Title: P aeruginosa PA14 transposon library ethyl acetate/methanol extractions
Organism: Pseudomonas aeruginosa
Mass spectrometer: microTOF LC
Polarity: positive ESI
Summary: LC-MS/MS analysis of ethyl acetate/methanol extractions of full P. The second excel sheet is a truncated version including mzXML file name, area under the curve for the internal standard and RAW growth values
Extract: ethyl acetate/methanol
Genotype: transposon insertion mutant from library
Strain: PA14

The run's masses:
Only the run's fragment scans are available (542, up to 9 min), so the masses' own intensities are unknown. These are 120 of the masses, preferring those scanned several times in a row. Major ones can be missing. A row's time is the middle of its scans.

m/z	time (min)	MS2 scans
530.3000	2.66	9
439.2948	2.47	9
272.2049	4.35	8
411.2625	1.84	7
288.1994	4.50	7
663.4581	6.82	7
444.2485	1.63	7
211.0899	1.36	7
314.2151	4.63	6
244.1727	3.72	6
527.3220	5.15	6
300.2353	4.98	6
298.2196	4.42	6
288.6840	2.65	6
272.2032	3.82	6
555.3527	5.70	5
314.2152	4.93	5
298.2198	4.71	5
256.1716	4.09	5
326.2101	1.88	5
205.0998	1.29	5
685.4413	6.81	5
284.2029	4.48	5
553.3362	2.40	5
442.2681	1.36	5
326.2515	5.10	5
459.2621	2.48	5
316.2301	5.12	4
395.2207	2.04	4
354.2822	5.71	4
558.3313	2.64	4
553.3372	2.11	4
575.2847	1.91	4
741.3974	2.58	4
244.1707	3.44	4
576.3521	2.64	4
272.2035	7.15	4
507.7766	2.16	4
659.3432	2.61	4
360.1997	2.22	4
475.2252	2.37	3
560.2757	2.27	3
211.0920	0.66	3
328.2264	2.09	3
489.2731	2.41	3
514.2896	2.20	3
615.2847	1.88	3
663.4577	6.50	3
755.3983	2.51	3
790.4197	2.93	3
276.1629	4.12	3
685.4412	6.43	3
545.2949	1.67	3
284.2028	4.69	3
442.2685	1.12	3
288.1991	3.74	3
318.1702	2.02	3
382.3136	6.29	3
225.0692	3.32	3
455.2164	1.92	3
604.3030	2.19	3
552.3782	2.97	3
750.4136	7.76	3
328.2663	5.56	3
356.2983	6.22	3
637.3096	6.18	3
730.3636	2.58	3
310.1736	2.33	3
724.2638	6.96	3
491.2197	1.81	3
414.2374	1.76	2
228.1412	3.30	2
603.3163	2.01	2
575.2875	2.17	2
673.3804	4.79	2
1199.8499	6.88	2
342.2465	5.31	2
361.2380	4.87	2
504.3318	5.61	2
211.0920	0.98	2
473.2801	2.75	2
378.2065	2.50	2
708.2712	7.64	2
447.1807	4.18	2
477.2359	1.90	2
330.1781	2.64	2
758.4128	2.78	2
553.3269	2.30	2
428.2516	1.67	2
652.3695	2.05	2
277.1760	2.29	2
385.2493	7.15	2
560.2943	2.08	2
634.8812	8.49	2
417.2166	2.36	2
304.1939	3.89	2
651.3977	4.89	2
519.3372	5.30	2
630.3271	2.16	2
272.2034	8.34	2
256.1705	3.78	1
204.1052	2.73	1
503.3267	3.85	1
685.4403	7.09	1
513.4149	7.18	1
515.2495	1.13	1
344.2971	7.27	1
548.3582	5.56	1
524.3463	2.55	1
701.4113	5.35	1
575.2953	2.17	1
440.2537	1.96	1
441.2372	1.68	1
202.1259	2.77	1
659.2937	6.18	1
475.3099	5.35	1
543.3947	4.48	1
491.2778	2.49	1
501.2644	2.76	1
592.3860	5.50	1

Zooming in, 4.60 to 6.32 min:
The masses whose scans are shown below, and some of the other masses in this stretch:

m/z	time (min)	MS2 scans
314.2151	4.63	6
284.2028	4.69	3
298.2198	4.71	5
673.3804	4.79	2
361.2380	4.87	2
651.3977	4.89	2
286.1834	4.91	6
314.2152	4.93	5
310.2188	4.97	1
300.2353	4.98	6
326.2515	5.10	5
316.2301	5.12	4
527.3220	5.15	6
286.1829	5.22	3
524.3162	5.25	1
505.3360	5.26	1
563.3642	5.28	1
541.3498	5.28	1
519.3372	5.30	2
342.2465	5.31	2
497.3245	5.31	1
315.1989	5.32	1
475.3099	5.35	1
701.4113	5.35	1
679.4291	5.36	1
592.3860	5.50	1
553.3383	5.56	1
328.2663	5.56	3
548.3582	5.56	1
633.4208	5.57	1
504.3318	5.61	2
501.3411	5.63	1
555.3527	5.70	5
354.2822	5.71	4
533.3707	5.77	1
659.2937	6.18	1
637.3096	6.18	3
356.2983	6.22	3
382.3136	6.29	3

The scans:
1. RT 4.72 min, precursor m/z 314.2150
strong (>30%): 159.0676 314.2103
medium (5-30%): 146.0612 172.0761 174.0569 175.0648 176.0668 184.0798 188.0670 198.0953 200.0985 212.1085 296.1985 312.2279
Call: Best ion formula, uncertain: C20H28NO2+. Estimated probability 0.74.
Assigned peaks: 314.2103 = C20H28NO2+ (precursor); 296.1985 = C20H26NO+; 212.1085 = C14H14NO+; 174.0569 = C10H8NO2+; 172.0761 = C11H10NO+; 146.0612 = C9H8NO+
Candidates for C20H27NO2 [M+H]+, with the chance of each: 1-hydroxy-2-[(Z)-undec-4-enyl]quinolin-4-one, CCCCCCC=CCCCc1cc(=O)c2ccccc2n1O: 0.07; 1-methoxy-3-methyl-2-[(E)-non-2-enyl]quinolin-4-one, CCCCCCC=CCc1c(C)c(=O)c2ccccc2n1OC: 0.05; none of these: 0.88

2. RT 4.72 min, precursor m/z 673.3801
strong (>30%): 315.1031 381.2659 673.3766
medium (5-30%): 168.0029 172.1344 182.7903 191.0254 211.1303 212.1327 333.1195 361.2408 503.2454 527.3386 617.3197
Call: Best ion formula, uncertain: C32H58NaO13+. Estimated probability 0.56.
Assigned peaks: 673.3766 = C32H58NaO13+ (precursor); 617.3197 = C28H50NaO13+; 381.2659 = C22H37O5+; 361.2408 = C22H33O4+; 333.1195 = C14H21O9+
Candidates for C32H58O13 [M+Na]+, with the chance of each: Rha-Rha-C10-C10, CCCCCCCC(CC(=O)O)OC(=O)CC(CCCCCCC)OC1OC(C)C(O)C(O)C1OC1OC(C)C(O)C(O)C1O: 0.39; CCCCCCCC(CC(=O)O)OC(=O)CC(CCCCCCC)OC1OC(C)C(O)C(OC2OC(C)C(O)C(O)C2O)C1O: 0.06; none of these: 0.55

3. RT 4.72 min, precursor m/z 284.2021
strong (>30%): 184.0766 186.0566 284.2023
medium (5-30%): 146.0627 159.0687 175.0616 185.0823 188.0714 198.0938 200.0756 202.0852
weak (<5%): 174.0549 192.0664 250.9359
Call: Probably not a sample metabolite as such: calcium adduct ion, CaC13H30N3O+. Estimated probability 0.91.

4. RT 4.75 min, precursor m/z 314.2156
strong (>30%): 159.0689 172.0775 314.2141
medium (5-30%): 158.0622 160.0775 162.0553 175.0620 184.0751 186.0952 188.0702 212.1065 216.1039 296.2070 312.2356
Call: C20H28NO2+; most likely C20H27NO2 as [M+H]+. No structure assigned. Estimated probability 0.89. Likely class: Quinolines and derivatives.
Assigned peaks: 314.2141 = C20H28NO2+ (precursor); 216.1039 = C13H14NO2+; 212.1065 = C14H14NO+; 188.0702 = C11H10NO2+; 184.0751 = C12H10NO+; 172.0775 = C11H10NO+; 162.0553 = C9H8NO2+; 160.0775 = C10H10NO+

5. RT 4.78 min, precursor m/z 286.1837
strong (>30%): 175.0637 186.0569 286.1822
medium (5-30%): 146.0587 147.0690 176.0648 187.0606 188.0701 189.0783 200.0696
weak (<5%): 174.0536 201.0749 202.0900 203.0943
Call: Probably not a sample metabolite as such: calcium adduct ion, CaC15H29NNa+. Estimated probability 0.79.

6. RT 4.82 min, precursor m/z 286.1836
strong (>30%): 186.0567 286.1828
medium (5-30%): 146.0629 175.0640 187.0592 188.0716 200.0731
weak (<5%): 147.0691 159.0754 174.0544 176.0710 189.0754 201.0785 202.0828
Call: Probably not a sample metabolite as such: calcium adduct ion, CaC15H29NNa+. Estimated probability 0.79.

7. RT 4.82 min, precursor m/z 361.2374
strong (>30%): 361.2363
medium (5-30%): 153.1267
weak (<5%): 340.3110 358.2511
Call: Best ion formula, uncertain: C22H33O4+. Estimated probability 0.89.
Assigned peaks: 361.2363 = C22H33O4+ (precursor); 153.1267 = C10H17O+

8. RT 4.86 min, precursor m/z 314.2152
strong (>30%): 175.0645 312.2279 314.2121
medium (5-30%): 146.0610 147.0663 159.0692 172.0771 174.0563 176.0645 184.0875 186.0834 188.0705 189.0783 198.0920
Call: Best ion formula, uncertain: C20H28NO2+. Estimated probability 0.74.
Assigned peaks: 314.2121 = C20H28NO2+ (precursor); 198.0920 = C13H12NO+; 188.0705 = C11H10NO2+; 174.0563 = C10H8NO2+; 172.0771 = C11H10NO+; 146.0610 = C9H8NO+
Candidates for C20H27NO2 [M+H]+, with the chance of each: 1-hydroxy-2-[(Z)-undec-4-enyl]quinolin-4-one, CCCCCCC=CCCCc1cc(=O)c2ccccc2n1O: 0.07; 1-methoxy-3-methyl-2-[(E)-non-2-enyl]quinolin-4-one, CCCCCCC=CCc1c(C)c(=O)c2ccccc2n1OC: 0.05; none of these: 0.88

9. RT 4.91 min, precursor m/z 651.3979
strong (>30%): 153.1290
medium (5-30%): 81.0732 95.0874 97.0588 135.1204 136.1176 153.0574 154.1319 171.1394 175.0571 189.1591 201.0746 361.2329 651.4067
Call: C32H59O13+; most likely C32H58O13 as [M+H]+. No structure assigned. Estimated probability 0.78.
Assigned peaks: 201.0746 = C9H13O5+; 171.1394 = C10H19O2+; 153.1290 = C10H17O+
Candidates for C32H58O13 [M+H]+, with the chance of each: CCCCCCCC(CC(=O)O)OC(=O)CC(CCCCCCC)OC1OC(C)C(O)C(OC2OC(C)C(O)C(O)C2O)C1O: 0.32; Rha-Rha-C10-C10, CCCCCCCC(CC(=O)O)OC(=O)CC(CCCCCCC)OC1OC(C)C(O)C(O)C1OC1OC(C)C(O)C(O)C1O: 0.30; none of these: 0.38

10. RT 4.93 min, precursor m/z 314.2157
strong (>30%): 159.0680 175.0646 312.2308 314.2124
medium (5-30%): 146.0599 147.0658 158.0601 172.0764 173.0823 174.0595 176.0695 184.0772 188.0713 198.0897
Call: C20H28NO2+; most likely C20H27NO2 as [M+H]+. No structure assigned. Estimated probability 0.87. Likely class: Quinolines and derivatives.
Assigned peaks: 314.2124 = C20H28NO2+ (precursor); 198.0897 = C13H12NO+; 188.0713 = C11H10NO2+; 184.0772 = C12H10NO+; 172.0764 = C11H10NO+; 158.0601 = C10H8NO+; 146.0599 = C9H8NO+
Candidates for C20H27NO2 [M+H]+, with the chance of each: 1-hydroxy-2-[(Z)-undec-4-enyl]quinolin-4-one, CCCCCCC=CCCCc1cc(=O)c2ccccc2n1O: 0.27; 1-methoxy-3-methyl-2-[(E)-non-2-enyl]quinolin-4-one, CCCCCCC=CCc1c(C)c(=O)c2ccccc2n1OC: 0.04; none of these: 0.69

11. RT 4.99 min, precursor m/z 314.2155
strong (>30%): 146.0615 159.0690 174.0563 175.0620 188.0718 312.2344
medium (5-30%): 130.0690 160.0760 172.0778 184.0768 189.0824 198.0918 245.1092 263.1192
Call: Best ion formula, uncertain: C20H28NO2+. Estimated probability 0.74.
Assigned peaks: 198.0918 = C13H12NO+; 188.0718 = C11H10NO2+; 184.0768 = C12H10NO+; 174.0563 = C10H8NO2+; 160.0760 = C10H10NO+; 146.0615 = C9H8NO+
Candidates for C20H27NO2 [M+H]+, with the chance of each: 1-hydroxy-2-[(Z)-undec-4-enyl]quinolin-4-one, CCCCCCC=CCCCc1cc(=O)c2ccccc2n1O: 0.07; 1-methoxy-3-methyl-2-[(E)-non-2-enyl]quinolin-4-one, CCCCCCC=CCc1c(C)c(=O)c2ccccc2n1OC: 0.05; none of these: 0.88

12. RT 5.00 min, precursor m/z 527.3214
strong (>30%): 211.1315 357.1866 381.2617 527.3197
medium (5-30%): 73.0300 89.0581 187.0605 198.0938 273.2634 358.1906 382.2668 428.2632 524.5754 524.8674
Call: Likely Rha-C10-C10, CCCCCCCC(CC(=O)O)OC(=O)CC(CCCCCCC)OC1OC(C)C(O)C(O)C1O or a close isomer (C26H48O9, [M+Na]+). Estimated probability 0.77. Likely class: Fatty Acyls.
Assigned peaks: 527.3197 = C26H48NaO9+ (precursor); 381.2617 = C20H38NaO5+; 187.0605 = C8H11O5+; 89.0581 = C4H9O2+; 73.0300 = C3H5O2+

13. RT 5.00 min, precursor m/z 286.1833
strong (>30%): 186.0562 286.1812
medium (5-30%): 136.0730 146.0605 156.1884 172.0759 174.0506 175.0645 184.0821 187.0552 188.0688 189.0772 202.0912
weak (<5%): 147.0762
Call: Probably not a sample metabolite as such: calcium adduct ion, CaC15H29NNa+. Estimated probability 0.79.

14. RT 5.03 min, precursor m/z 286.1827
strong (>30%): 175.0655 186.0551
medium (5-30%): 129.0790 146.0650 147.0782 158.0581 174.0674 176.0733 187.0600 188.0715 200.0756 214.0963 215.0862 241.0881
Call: Probably not a sample metabolite as such: calcium adduct ion, CaC15H29NNa+. Estimated probability 0.79.

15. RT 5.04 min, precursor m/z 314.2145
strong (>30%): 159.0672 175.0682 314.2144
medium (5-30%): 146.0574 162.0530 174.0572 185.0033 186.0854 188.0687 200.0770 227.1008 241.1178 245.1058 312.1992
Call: Best ion formula, uncertain: C20H28NO2+.

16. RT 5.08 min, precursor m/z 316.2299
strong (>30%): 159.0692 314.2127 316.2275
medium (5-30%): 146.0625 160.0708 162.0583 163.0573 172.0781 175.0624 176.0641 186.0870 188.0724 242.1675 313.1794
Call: Best ion formula, uncertain: C20H30NO2+. A better scan would help confirm this.

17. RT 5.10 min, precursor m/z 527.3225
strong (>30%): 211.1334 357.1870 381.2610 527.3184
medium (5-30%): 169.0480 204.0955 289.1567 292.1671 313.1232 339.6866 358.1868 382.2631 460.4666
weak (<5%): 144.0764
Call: Likely Rha-C10-C10, CCCCCCCC(CC(=O)O)OC(=O)CC(CCCCCCC)OC1OC(C)C(O)C(O)C1O or a close isomer (C26H48O9, [M+Na]+). Estimated probability 0.77. Likely class: Fatty Acyls.
Assigned peaks: 527.3184 = C26H48NaO9+ (precursor); 381.2610 = C20H38NaO5+; 313.1232 = C13H22NaO7+; 211.1334 = C12H19O3+

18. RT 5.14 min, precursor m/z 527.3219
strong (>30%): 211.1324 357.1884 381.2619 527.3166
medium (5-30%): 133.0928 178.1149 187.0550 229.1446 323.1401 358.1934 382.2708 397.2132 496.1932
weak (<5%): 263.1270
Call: Likely Rha-C10-C10, CCCCCCCC(CC(=O)O)OC(=O)CC(CCCCCCC)OC1OC(C)C(O)C(O)C1O or a close isomer (C26H48O9, [M+Na]+). Estimated probability 0.78. Likely class: Fatty Acyls.
Assigned peaks: 527.3166 = C26H48NaO9+ (precursor); 381.2619 = C20H38NaO5+; 229.1446 = C12H21O4+

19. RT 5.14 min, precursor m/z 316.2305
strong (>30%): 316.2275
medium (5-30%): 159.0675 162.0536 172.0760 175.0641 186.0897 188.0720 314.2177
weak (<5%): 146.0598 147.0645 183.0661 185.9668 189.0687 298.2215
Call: Best ion formula, uncertain: C20H30NO2+. Estimated probability 0.77.
Assigned peaks: 316.2275 = C20H30NO2+ (precursor); 188.0720 = C11H10NO2+; 186.0897 = C12H12NO+; 172.0760 = C11H10NO+; 162.0536 = C9H8NO2+; 146.0598 = C9H8NO+

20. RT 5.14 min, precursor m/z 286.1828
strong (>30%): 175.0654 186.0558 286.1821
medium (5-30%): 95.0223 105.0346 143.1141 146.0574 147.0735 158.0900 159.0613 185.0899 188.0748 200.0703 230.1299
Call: C18H24NO2+; most likely C18H23NO2 as [M+H]+. No structure assigned. A better scan would help confirm this. Estimated probability 0.80.
Assigned peaks: 286.1821 = C18H24NO2+ (precursor); 200.0703 = C12H10NO2+; 186.0558 = C11H8NO2+; 105.0346 = C7H5O+

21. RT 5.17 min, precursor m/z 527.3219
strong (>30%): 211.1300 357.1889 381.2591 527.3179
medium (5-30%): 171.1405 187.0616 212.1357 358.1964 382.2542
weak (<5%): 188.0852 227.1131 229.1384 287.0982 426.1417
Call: Likely Rha-C10-C10, CCCCCCCC(CC(=O)O)OC(=O)CC(CCCCCCC)OC1OC(C)C(O)C(O)C1O or a close isomer (C26H48O9, [M+Na]+). Estimated probability 0.77.
Assigned peaks: 527.3179 = C26H48NaO9+ (precursor); 381.2591 = C20H38NaO5+; 229.1384 = C10H22NaO4+; 227.1131 = C8H19O7+; 211.1300 = C10H20NaO3+; 187.0616 = C8H11O5+

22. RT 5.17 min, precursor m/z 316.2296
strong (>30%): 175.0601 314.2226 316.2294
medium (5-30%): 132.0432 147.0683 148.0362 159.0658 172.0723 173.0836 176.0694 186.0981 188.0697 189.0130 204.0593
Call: Best ion formula, uncertain: C20H30NO2+.

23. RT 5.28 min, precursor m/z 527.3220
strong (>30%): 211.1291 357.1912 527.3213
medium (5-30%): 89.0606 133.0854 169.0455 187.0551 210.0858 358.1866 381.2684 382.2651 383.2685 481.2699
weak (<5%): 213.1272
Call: Likely Rha-C10-C10, CCCCCCCC(CC(=O)O)OC(=O)CC(CCCCCCC)OC1OC(C)C(O)C(O)C1O or a close isomer (C26H48O9, [M+Na]+). Estimated probability 0.78.
Assigned peaks: 527.3213 = C26H48NaO9+ (precursor); 211.1291 = C10H20NaO3+; 169.0455 = C6H10NaO4+; 133.0854 = C6H13O3+; 89.0606 = C4H9O2+

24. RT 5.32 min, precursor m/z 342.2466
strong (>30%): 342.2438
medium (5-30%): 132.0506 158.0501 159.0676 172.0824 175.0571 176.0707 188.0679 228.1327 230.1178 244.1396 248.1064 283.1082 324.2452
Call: Best ion formula, uncertain: C22H32NO2+. A better scan would help confirm this.

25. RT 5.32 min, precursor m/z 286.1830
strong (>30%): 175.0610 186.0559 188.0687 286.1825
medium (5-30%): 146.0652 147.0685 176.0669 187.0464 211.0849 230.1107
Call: Probably not a sample metabolite as such: calcium adduct ion, CaC15H29NNa+. Estimated probability 0.79.

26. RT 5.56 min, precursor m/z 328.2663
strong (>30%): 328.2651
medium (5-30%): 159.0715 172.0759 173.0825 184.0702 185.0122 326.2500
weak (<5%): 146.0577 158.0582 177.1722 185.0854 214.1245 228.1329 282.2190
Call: Best ion formula, uncertain: C22H34NO+.

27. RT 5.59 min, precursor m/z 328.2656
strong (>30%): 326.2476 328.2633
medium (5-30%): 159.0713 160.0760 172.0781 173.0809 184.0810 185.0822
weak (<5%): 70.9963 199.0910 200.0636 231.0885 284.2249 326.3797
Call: Best ion formula, uncertain: C22H34NO+. A better scan would help confirm this.

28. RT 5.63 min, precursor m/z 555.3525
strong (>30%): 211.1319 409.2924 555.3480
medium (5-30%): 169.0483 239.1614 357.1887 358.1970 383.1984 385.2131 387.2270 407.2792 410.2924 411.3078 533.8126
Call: C28H52NaO9+; most likely C28H52O9 as [M+Na]+. No structure assigned. A better scan would help confirm this. Estimated probability 0.78.
Assigned peaks: 555.3480 = C28H52NaO9+ (precursor); 409.2924 = C22H42NaO5+; 407.2792 = C22H40NaO5+
Candidates for C28H52O9 [M+Na]+, with the chance of each: CCCCCCCCCC(CC(=O)O)OC(=O)CC(CCCCCCC)OC1OC(C)C(O)C(O)C1O: 0.30; CCCCCCCCCC(CC(=O)OC(CCCCCCC)CC(=O)O)OC1OC(C)C(O)C(O)C1O: 0.10; none of these: 0.60

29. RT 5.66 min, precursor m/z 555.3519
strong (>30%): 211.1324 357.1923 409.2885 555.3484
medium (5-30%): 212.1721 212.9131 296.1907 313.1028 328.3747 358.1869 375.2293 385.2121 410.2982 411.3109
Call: Best ion formula, uncertain: C28H52NaO9+. A better scan would help confirm this. Estimated probability 0.72.
Assigned peaks: 555.3484 = C28H52NaO9+ (precursor); 409.2885 = C22H42NaO5+
Candidates for C28H52O9 [M+Na]+, with the chance of each: CCCCCCCCCC(CC(=O)O)OC(=O)CC(CCCCCCC)OC1OC(C)C(O)C(O)C1O: 0.28; CCCCCCCCCC(CC(=O)OC(CCCCCCC)CC(=O)O)OC1OC(C)C(O)C(O)C1O: 0.07; none of these: 0.65

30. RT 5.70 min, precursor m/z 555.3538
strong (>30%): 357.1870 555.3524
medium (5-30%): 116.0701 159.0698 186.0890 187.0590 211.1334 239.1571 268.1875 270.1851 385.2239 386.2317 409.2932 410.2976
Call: Tentatively CCCCCCCCCC(CC(=O)O)OC(=O)CC(CCCCCCC)OC1OC(C)C(O)C(O)C1O or a related isomer (C28H52O9, [M+Na]+). Estimated probability 0.51. Likely class: Fatty Acyls.
Assigned peaks: 555.3524 = C28H52NaO9+ (precursor); 409.2932 = C22H42NaO5+; 211.1334 = C12H19O3+
Candidates for C28H52O9 [M+Na]+, with the chance of each: CCCCCCCCCC(CC(=O)O)OC(=O)CC(CCCCCCC)OC1OC(C)C(O)C(O)C1O: 0.40; CCCCCCCCCC(CC(=O)OC(CCCCCCC)CC(=O)O)OC1OC(C)C(O)C(O)C1O: 0.15; none of these: 0.45

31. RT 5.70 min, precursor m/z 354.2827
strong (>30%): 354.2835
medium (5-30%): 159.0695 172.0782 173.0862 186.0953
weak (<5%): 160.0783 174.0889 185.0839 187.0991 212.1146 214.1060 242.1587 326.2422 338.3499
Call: Best ion formula, uncertain: C24H36NO+. A better scan would help confirm this.

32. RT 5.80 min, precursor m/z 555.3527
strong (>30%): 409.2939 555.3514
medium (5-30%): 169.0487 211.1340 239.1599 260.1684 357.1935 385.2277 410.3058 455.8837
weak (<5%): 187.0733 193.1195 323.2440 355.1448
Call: Tentatively CCCCCCCCCC(CC(=O)O)OC(=O)CC(CCCCCCC)OC1OC(C)C(O)C(O)C1O or a related isomer (C28H52O9, [M+Na]+). Estimated probability 0.52.
Assigned peaks: 555.3514 = C28H52NaO9+ (precursor); 357.1935 = C18H29O7+; 323.2440 = C16H35O6+; 239.1599 = C12H24NaO3+; 211.1340 = C12H19O3+; 193.1195 = C10H18NaO2+
Candidates for C28H52O9 [M+Na]+, with the chance of each: CCCCCCCCCC(CC(=O)O)OC(=O)CC(CCCCCCC)OC1OC(C)C(O)C(O)C1O: 0.35; CCCCCCCCCC(CC(=O)OC(CCCCCCC)CC(=O)O)OC1OC(C)C(O)C(O)C1O: 0.05; none of these: 0.60

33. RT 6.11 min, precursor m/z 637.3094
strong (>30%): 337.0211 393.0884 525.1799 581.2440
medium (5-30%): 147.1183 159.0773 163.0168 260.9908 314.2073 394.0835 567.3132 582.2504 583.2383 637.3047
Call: Best ion formula, uncertain: C33H51O8P2+. Estimated probability 0.58.
Assigned peaks: 637.3047 = C33H51O8P2+ (precursor); 581.2440 = C29H43O8P2+; 525.1799 = C25H35O8P2+; 393.0884 = C15H23O8P2+; 260.9908 = C5H11O8P2+; 147.1183 = C11H15+
Candidates for C33H50O8P2 [M+H]+, with the chance of each: CC(C)(C)c1ccc(OP2(=O)OCC3(CO2)COP(=O)(Oc2ccc(C(C)(C)C)cc2C(C)(C)C)OC3)c(C(C)(C)C)c1: 0.47; none of these: 0.53

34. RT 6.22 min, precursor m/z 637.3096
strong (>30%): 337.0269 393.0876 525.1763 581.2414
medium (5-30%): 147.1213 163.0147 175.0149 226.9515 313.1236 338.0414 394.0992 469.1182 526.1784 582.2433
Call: Best ion formula, uncertain: C33H51O8P2+. Estimated probability 0.58.
Assigned peaks: 581.2414 = C29H43O8P2+; 525.1763 = C25H35O8P2+; 469.1182 = C21H27O8P2+; 393.0876 = C15H23O8P2+; 226.9515 = C4H5O7P2+; 175.0149 = C6H8O4P+; 163.0147 = C5H8O4P+
Candidates for C33H50O8P2 [M+H]+, with the chance of each: CC(C)(C)c1ccc(OP2(=O)OCC3(CO2)COP(=O)(Oc2ccc(C(C)(C)C)cc2C(C)(C)C)OC3)c(C(C)(C)C)c1: 0.47; none of these: 0.53

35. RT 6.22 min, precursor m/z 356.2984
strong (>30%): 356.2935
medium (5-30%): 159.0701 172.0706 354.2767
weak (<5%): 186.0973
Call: Best ion formula, uncertain: C24H38NO+. A better scan would help confirm this.

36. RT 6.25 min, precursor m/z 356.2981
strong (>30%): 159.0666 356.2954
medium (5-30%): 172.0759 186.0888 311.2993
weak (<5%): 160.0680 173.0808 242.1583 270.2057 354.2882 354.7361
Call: Best ion formula, uncertain: C24H38NO+. A better scan would help confirm this. Estimated probability 0.70.
Assigned peaks: 172.0759 = C11H10NO+

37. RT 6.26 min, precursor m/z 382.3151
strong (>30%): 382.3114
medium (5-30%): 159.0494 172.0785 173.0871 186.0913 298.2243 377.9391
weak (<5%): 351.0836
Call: Best ion formula, uncertain: C26H40NO+. A better scan would help confirm this.

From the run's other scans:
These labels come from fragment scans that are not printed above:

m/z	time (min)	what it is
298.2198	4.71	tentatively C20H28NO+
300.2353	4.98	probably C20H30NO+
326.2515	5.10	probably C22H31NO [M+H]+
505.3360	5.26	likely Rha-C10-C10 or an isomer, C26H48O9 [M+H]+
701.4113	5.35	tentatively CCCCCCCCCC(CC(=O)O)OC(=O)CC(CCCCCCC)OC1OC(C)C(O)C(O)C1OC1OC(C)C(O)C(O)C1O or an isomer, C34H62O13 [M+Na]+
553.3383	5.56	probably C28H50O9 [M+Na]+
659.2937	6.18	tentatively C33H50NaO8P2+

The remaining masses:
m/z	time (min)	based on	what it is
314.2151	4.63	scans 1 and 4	probably C20H27NO2 [M+H]+
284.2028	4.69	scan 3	probably a calcium adduct ion
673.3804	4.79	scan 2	tentatively C32H58NaO13+
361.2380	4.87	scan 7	tentatively C22H33O4+
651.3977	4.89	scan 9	probably C32H58O13 [M+H]+
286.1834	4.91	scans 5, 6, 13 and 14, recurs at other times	probably a calcium adduct ion (perhaps background, or a peak's tail)
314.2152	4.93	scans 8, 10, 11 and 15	probably C20H27NO2 [M+H]+
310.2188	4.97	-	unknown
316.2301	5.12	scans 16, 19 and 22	tentatively C20H30NO2+
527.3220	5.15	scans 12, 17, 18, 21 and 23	likely Rha-C10-C10 or an isomer, C26H48O9 [M+Na]+
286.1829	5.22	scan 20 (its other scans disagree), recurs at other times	probably C18H23NO2 [M+H]+ (perhaps background, or a peak's tail)
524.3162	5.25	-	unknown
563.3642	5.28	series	probably an ethoxylated polymer, in a series with steps of C2H4O
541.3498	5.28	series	probably an ethoxylated polymer, in a series with steps of C2H4O
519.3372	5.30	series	probably an ethoxylated polymer, in a series with steps of C2H4O
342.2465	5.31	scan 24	tentatively C22H32NO2+
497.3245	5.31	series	probably an ethoxylated polymer, in a series with steps of C2H4O
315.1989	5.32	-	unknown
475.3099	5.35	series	probably an ethoxylated polymer, in a series with steps of C2H4O
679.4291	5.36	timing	probably [M+H]+ of the molecule that gives 701.4113 (C34H62O13)
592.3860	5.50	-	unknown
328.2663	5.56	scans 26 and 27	tentatively C22H34NO+
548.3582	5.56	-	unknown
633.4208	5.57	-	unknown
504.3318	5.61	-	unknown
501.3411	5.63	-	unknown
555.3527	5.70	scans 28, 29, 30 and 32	tentatively CCCCCCCCCC(CC(=O)O)OC(=O)CC(CCCCCCC)OC1OC(C)C(O)C(O)C1O or an isomer, C28H52O9 [M+Na]+
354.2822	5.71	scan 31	tentatively C24H36NO+
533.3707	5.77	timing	probably [M+H]+ of the molecule that gives 555.3527 (C28H52O9)
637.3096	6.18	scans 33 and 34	tentatively C33H51O8P2+
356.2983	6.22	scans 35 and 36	tentatively C24H38NO+
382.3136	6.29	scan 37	tentatively C26H40NO+

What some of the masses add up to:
- At 5.35 min, 2 masses probably come from one molecule, tentatively CCCCCCCCCC(CC(=O)O)OC(=O)CC(CCCCCCC)OC1OC(C)C(O)C(O)C1OC1OC(C)C(O)C(O)C1O or an isomer (C34H62O13): 701.4113 [M+Na]+ and 679.4291 [M+H]+.
- At 5.70 min, 2 masses probably come from one molecule, tentatively CCCCCCCCCC(CC(=O)O)OC(=O)CC(CCCCCCC)OC1OC(C)C(O)C(O)C1O or an isomer (C28H52O9): 555.3527 [M+Na]+ and 533.3707 [M+H]+.